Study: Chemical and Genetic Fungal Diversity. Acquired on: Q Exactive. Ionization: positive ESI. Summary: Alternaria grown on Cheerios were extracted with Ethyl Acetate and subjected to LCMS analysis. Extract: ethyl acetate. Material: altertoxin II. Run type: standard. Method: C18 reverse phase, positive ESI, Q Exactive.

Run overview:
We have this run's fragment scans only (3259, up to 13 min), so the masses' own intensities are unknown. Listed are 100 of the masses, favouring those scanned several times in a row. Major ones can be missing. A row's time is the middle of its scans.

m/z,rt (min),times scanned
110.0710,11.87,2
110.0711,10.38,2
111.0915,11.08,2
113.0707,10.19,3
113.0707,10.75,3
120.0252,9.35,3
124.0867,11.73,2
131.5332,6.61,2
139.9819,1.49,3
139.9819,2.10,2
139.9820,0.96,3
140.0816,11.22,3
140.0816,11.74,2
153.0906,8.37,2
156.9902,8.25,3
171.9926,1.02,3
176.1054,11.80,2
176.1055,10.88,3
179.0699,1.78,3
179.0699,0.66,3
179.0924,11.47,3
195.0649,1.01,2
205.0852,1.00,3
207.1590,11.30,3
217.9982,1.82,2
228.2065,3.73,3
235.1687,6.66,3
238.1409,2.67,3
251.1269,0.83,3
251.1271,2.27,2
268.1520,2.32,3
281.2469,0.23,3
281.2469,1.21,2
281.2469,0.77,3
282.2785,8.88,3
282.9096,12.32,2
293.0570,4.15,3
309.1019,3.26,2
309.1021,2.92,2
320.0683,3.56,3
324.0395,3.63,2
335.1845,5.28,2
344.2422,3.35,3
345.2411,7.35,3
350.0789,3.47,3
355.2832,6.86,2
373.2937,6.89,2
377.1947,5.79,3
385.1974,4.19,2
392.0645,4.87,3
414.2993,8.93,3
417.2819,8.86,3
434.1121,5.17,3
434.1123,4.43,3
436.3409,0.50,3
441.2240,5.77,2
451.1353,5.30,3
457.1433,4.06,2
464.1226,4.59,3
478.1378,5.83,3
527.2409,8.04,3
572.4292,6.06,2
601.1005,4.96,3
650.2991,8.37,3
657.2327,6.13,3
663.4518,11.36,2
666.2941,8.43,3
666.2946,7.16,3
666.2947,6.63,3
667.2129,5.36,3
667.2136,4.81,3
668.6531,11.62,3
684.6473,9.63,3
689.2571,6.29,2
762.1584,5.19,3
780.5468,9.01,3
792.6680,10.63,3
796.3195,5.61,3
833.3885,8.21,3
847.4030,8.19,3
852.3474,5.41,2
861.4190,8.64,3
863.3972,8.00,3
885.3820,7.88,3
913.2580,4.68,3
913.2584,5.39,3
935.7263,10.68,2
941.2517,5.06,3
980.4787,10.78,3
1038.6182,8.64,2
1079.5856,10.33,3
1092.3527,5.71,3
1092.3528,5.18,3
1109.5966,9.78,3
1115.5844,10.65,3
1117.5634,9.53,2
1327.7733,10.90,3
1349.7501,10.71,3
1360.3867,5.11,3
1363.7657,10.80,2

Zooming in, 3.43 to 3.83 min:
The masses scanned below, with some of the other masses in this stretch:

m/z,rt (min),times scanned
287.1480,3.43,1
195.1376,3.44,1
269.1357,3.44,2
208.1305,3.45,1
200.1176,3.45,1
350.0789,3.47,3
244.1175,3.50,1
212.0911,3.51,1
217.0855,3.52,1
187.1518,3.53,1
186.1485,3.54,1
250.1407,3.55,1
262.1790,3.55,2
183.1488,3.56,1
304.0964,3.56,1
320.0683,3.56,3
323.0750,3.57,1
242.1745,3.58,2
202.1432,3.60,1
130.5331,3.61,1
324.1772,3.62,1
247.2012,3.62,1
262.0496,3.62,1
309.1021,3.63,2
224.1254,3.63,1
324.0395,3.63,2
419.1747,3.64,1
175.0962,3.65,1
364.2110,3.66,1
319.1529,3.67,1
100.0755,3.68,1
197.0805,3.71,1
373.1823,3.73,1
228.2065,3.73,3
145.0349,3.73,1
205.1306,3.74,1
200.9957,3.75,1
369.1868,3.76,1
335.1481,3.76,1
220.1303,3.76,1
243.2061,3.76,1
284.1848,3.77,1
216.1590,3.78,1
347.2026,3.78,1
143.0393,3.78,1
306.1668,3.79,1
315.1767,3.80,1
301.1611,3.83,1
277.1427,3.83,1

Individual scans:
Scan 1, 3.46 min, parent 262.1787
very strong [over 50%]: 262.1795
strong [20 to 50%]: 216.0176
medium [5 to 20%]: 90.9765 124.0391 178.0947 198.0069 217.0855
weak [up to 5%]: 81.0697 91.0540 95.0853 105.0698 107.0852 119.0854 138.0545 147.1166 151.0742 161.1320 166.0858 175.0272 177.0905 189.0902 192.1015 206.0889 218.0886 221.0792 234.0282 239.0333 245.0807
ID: Ion formula probably C16H24NO2+. A better scan would help confirm this.

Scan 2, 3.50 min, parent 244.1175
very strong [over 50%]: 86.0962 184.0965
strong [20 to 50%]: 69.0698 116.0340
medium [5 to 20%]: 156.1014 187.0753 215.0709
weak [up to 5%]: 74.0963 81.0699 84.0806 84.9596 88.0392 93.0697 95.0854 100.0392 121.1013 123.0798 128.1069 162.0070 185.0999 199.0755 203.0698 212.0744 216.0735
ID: Likely formula C11H17NO5 ([M+H]+, ion C11H18NO5+). Confidence 0.79. Class: Carboxylic acids and derivatives.
Peaks: 69.0698 C5H9+ | 86.0962 C5H12N+ | 116.0340 C4H6NO3+ | 156.1014 C8H14NO2+ loss of C3H4O3 | 184.0965 C9H14NO3+ loss of C2H4O2

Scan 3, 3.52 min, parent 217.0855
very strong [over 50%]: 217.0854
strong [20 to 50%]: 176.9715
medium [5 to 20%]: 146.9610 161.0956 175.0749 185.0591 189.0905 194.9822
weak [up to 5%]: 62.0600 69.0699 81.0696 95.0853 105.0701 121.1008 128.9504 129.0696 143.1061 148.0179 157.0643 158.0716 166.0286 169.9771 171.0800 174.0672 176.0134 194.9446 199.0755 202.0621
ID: Ion formula C13H13O3+; adduct and structure open. A better scan would help confirm this.

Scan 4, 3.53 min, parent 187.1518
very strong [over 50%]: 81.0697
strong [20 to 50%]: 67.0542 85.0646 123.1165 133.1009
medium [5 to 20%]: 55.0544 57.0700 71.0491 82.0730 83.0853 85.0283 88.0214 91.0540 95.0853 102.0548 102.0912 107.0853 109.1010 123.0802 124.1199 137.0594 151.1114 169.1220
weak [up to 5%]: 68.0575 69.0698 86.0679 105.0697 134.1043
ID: Likely formula C10H16O2 ([M+NH4]+, ion C10H20NO2+). What was isolated is the M+1 isotope of that ion. Confidence 0.72.

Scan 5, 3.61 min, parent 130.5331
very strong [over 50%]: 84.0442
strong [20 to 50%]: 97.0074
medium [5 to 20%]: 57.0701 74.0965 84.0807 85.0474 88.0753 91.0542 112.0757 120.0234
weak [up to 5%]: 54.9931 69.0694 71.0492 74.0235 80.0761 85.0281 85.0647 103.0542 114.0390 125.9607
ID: Formula: undetermined. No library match.

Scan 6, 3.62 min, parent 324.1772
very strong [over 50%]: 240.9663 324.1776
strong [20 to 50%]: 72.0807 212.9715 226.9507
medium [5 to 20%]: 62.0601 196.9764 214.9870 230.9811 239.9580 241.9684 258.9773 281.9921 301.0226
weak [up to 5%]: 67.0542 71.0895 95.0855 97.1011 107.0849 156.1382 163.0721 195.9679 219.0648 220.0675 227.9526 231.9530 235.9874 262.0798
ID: Ion formula probably C15H27NNaO5+. This ion alone may not settle the call. Some main peaks are unassigned, so the spectrum may be mixed.

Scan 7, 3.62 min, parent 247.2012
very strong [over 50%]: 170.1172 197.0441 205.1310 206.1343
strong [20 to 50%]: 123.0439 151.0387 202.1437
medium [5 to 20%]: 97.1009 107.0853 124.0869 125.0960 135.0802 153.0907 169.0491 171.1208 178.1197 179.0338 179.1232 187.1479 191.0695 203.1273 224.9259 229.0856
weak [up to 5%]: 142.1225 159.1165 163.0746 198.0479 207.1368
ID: Neutral losses: C2H7N to 202.1437. Fragments with one fitting formula: 125.0960 C8H13O+, 97.1009 C7H13+. Formula: undetermined. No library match.

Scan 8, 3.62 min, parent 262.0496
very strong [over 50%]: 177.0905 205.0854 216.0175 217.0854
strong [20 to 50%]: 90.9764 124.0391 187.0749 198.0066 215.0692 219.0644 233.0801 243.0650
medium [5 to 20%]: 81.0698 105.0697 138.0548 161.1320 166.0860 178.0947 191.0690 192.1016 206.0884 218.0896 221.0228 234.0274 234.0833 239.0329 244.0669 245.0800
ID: Probably not a sample metabolite as such: calcium adduct ion, CaC7H15N4O2Cl+. Confidence 0.64.

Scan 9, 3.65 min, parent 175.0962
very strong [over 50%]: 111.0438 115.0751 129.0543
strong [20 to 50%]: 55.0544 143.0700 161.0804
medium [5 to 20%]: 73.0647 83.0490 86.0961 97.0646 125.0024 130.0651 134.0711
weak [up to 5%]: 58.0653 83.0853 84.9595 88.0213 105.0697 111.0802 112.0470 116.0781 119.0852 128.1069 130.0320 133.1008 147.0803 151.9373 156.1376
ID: Likely Dimethyl adipate, COC(=O)CCCCC(=O)OC (C8H14O4, [M+H]+). Confidence 0.76. Class: Fatty Acyls.
Peaks: 55.0544 C4H7+ | 73.0647 C4H9O+ | 83.0490 C5H7O+ loss of C3H8O3 | 97.0646 C6H9O+ loss of C2H6O3 | 111.0438 C6H7O2+ | 115.0751 C6H11O2+ loss of C2H4O2 | 129.0543 C6H9O3+ loss of C2H6O | 143.0700 C7H11O3+ loss of CH4O | 161.0804 C7H13O4+ loss of CH2
Possible structures for C8H14O4 [M+H]+ (probability): Dimethyl adipate, COC(=O)CCCCC(=O)OC (0.76) | none of these (0.24)

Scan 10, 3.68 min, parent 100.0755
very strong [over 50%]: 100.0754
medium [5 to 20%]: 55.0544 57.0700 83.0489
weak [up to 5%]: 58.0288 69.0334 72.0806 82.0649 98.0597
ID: Ion formula C5H10NO+; adduct and structure open. Confidence 1.00.
Peaks: 55.0544 C4H7+ loss of CH3NO | 57.0700 C4H9+ loss of HNCO | 58.0288 C2H4NO+ loss of C3H6 | 69.0334 C4H5O+ loss of CH5N | 72.0806 C4H10N+ loss of CO | 82.0649 C5H8N+ loss of H2O | 83.0489 C5H7O+ loss of NH3 | 100.0754 C5H10NO+ (precursor)

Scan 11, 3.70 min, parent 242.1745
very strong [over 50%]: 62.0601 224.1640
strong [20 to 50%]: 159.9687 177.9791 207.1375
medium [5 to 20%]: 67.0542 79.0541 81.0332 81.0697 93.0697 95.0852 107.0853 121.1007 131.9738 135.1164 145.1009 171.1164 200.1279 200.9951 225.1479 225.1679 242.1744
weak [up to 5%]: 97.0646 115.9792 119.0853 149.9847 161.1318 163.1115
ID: Likely formula C13H23NO3 ([M+H]+, ion C13H24NO3+). Confidence 0.90. Class: Organonitrogen compounds.
Peaks: 62.0601 C2H8NO+ | 67.0542 C5H7+ | 79.0541 C6H7+ | 81.0332 C5H5O+ | 81.0697 C6H9+ | 93.0697 C7H9+ | 95.0852 C7H11+ | 97.0646 C6H9O+ | 107.0853 C8H11+ | 119.0853 C9H11+ | 121.1007 C9H13+ | 135.1164 C10H15+ | 145.1009 C11H13+ | 161.1318 C12H17+ | 171.1164 C13H15+ | 200.1279 C10H18NO3+ loss of C3H6 | 207.1375 C13H19O2+ loss of H2O + NH3 | 224.1640 C13H22NO2+ loss of H2O | 225.1479 C13H21O3+ loss of NH3 | 242.1744 C13H24NO3+ (precursor)

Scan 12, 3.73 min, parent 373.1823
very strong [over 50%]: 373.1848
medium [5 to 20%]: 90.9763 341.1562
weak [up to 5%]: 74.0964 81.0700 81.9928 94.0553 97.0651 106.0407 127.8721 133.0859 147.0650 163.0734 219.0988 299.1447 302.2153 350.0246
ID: Neutral losses: CH4O to 341.1562. Fragments with one fitting formula: 147.0650 C6H11O4+, 133.0859 C6H13O3+, 97.0651 C6H9O+, 81.0700 C6H9+, 74.0964 C4H12N+. Formula: undetermined. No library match.

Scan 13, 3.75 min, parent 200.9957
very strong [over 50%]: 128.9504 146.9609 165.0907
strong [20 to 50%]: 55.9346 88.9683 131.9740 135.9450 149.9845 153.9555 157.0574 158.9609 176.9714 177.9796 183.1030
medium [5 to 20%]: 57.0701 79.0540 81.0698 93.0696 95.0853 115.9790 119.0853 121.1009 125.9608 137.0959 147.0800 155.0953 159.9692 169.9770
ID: Probably not a sample metabolite as such: iron adduct ion, FeC5H9N2O3+. Confidence 0.96.

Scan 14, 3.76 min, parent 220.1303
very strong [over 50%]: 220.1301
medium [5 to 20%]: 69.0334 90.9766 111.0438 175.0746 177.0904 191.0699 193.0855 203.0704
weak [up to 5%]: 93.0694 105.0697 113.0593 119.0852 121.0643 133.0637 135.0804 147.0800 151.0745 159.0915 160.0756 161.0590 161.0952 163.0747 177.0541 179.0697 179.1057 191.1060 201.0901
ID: Fragments with one fitting formula: 159.0915 C10H11N2+, 113.0593 C6H9O2+, 111.0438 C6H7O2+, 93.0694 C7H9+, 69.0334 C4H5O+. Commonly read as 159.0915 (tryptophan immonium), though other structures fit. Formula: undetermined. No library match.

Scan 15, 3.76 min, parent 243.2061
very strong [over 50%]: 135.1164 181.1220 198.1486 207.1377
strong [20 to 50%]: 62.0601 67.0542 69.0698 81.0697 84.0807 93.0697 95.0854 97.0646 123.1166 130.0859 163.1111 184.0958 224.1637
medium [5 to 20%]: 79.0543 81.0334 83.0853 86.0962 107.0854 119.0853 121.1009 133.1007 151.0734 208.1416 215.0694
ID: Ion formula probably C13H27N2O2+. This ion alone may not settle the call. Confidence 0.55.
Peaks: 62.0601 C2H8NO+ | 67.0542 C5H7+ | 69.0698 C5H9+ | 79.0543 C6H7+ | 81.0334 C5H5O+ | 81.0697 C6H9+ | 83.0853 C6H11+ | 84.0807 C5H10N+ | 86.0962 C5H12N+ | 93.0697 C7H9+ | 95.0854 C7H11+ | 97.0646 C6H9O+ | 107.0854 C8H11+ | 119.0853 C9H11+ | 121.1009 C9H13+ | 123.1166 C9H15+ | 130.0859 C6H12NO2+ | 133.1007 C10H13+ | 135.1164 C10H15+ | 198.1486 C11H20NO2+ loss of C2H7N

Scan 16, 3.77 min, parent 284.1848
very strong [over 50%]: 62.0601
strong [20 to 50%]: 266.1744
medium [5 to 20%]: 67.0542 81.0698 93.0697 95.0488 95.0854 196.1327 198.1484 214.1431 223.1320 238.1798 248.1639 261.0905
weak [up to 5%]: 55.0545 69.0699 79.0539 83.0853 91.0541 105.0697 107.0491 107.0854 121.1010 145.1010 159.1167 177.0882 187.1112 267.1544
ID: Ion formula C15H26NO4+; adduct and structure open. Confidence 0.99.
Peaks: 62.0601 C2H8NO+ | 67.0542 C5H7+ | 79.0539 C6H7+ | 81.0698 C6H9+ | 91.0541 C7H7+ | 93.0697 C7H9+ | 95.0488 C6H7O+ | 95.0854 C7H11+ | 107.0854 C8H11+ | 145.1010 C11H13+ | 159.1167 C12H15+ | 196.1327 C11H18NO2+ loss of C4H8O2 | 198.1484 C11H20NO2+ loss of C4H6O2 | 214.1431 C11H20NO3+ loss of C4H6O | 223.1320 C13H19O3+ loss of C2H7NO | 238.1798 C14H24NO2+ loss of CH2O2 | 248.1639 C15H22NO2+ loss of 2 H2O | 266.1744 C15H24NO3+ loss of H2O

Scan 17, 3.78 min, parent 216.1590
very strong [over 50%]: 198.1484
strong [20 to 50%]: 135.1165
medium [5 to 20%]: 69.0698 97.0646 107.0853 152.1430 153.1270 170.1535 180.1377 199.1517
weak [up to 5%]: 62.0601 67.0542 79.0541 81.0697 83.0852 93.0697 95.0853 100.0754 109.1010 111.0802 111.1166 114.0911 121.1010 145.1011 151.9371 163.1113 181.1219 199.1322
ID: Likely formula C11H21NO3 ([M+H]+, ion C11H22NO3+). Confidence 0.99.
Peaks: 69.0698 C5H9+ | 81.0697 C6H9+ | 93.0697 C7H9+ | 97.0646 C6H9O+ | 107.0853 C8H11+ | 135.1165 C10H15+ | 152.1430 C10H18N+ loss of CH2O2 + H2O | 153.1270 C10H17O+ loss of CH5NO2 | 163.1113 C11H15O+ loss of 2 H2O + NH3 | 170.1535 C10H20NO+ loss of CH2O2 | 180.1377 C11H18NO+ loss of 2 H2O | 198.1484 C11H20NO2+ loss of H2O
Possible structures for C11H21NO3 [M+H]+ (probability): 11-amino-11-oxoundecanoic acid, NC(=O)CCCCCCCCCC(=O)O (in silico) (0.19) | 11-amino-2-oxoundecanoic acid, NCCCCCCCCCC(=O)C(=O)O (0.03) | none of these (0.78)

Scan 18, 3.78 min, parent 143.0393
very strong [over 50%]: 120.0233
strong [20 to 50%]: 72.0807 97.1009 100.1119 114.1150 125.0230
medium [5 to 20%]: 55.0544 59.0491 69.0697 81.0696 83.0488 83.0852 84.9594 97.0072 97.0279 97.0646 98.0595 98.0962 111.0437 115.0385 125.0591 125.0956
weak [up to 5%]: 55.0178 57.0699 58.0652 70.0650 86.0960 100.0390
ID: Fragments with one fitting formula: 98.0595 C5H8NO+, 97.0646 C6H9O+, 83.0488 C5H7O+, 81.0696 C6H9+, 69.0697 C5H9+. Formula: undetermined. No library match.

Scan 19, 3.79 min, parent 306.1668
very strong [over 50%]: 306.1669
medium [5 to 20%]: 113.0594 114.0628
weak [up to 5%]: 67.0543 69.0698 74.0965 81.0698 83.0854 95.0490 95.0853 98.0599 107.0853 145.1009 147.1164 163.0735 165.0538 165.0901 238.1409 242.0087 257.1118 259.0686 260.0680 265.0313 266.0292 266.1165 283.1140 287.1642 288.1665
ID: Ion formula probably C15H25NNaO4+. Confidence 0.60.
Peaks: 67.0543 C5H7+ | 69.0698 C5H9+ | 81.0698 C6H9+ | 83.0854 C6H11+ | 95.0490 C6H7O+ | 95.0853 C7H11+ | 98.0599 C5H8NO+ | 107.0853 C8H11+ | 113.0594 C6H9O2+ | 145.1009 C11H13+ | 147.1164 C11H15+ | 163.0735 C8H12NaO2+ | 165.0538 C9H9O3+ | 165.0901 C10H13O2+ | 238.1409 C11H21NNaO3+ loss of C4H4O | 306.1669 C15H25NNaO4+ (precursor)

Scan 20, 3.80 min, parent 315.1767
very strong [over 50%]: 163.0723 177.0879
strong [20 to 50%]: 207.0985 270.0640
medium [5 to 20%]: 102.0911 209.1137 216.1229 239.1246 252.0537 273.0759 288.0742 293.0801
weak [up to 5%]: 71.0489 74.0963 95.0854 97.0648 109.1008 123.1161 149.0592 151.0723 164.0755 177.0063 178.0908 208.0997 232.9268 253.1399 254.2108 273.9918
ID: Ion formula C12H23N6O4+; adduct and structure open. This ion alone may not settle the call.

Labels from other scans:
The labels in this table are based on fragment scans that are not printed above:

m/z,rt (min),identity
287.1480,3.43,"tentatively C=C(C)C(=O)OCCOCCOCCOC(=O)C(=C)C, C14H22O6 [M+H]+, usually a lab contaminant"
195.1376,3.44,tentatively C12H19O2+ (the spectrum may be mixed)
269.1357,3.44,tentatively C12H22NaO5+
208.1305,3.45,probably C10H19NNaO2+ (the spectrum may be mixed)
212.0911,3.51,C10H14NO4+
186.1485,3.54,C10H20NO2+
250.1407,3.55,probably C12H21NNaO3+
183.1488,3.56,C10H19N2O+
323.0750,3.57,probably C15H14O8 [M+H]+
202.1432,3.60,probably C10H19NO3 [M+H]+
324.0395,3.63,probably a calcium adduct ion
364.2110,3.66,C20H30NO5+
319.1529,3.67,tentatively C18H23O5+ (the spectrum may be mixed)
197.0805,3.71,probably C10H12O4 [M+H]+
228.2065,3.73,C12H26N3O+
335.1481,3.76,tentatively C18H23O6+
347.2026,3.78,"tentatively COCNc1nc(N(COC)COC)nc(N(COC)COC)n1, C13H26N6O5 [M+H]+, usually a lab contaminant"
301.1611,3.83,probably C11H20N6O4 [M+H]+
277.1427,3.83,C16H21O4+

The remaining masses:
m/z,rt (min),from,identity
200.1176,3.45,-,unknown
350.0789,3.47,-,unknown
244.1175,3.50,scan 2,probably C11H17NO5 [M+H]+
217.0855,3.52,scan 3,probably C13H13O3+
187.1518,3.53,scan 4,perhaps an isotope peak of C10H20NO2+
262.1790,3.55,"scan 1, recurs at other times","tentatively C16H24NO2+ (perhaps background, or a peak's tail)"
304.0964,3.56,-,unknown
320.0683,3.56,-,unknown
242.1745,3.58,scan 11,probably C13H23NO3 [M+H]+
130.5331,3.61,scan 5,unknown
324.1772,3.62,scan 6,tentatively C15H27NNaO5+ (the spectrum may be mixed)
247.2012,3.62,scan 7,unknown
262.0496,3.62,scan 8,probably a calcium adduct ion
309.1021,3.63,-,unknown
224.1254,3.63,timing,probably [M+Na]+ of the molecule that gives 202.1432 (C10H19NO3)
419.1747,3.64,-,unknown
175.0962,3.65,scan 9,"likely Dimethyl adipate, C8H14O4 [M+H]+, usually a lab contaminant"
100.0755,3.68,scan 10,C5H10NO+
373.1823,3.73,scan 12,unknown
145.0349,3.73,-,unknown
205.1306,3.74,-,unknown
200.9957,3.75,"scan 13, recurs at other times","probably an iron adduct ion (perhaps background, or a peak's tail)"
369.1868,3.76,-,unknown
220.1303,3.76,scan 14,unknown
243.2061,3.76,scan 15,tentatively C13H27N2O2+
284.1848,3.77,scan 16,C15H26NO4+
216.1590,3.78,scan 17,probably C11H21NO3 [M+H]+
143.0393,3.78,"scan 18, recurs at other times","unknown (perhaps background, or a peak's tail)"
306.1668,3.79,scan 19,tentatively C15H25NNaO4+
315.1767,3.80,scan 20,probably C12H23N6O4+

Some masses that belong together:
- At 3.60 min, 2 masses probably come from one molecule, C10H19NO3: 202.1432 [M+H]+ and 224.1254 [M+Na]+.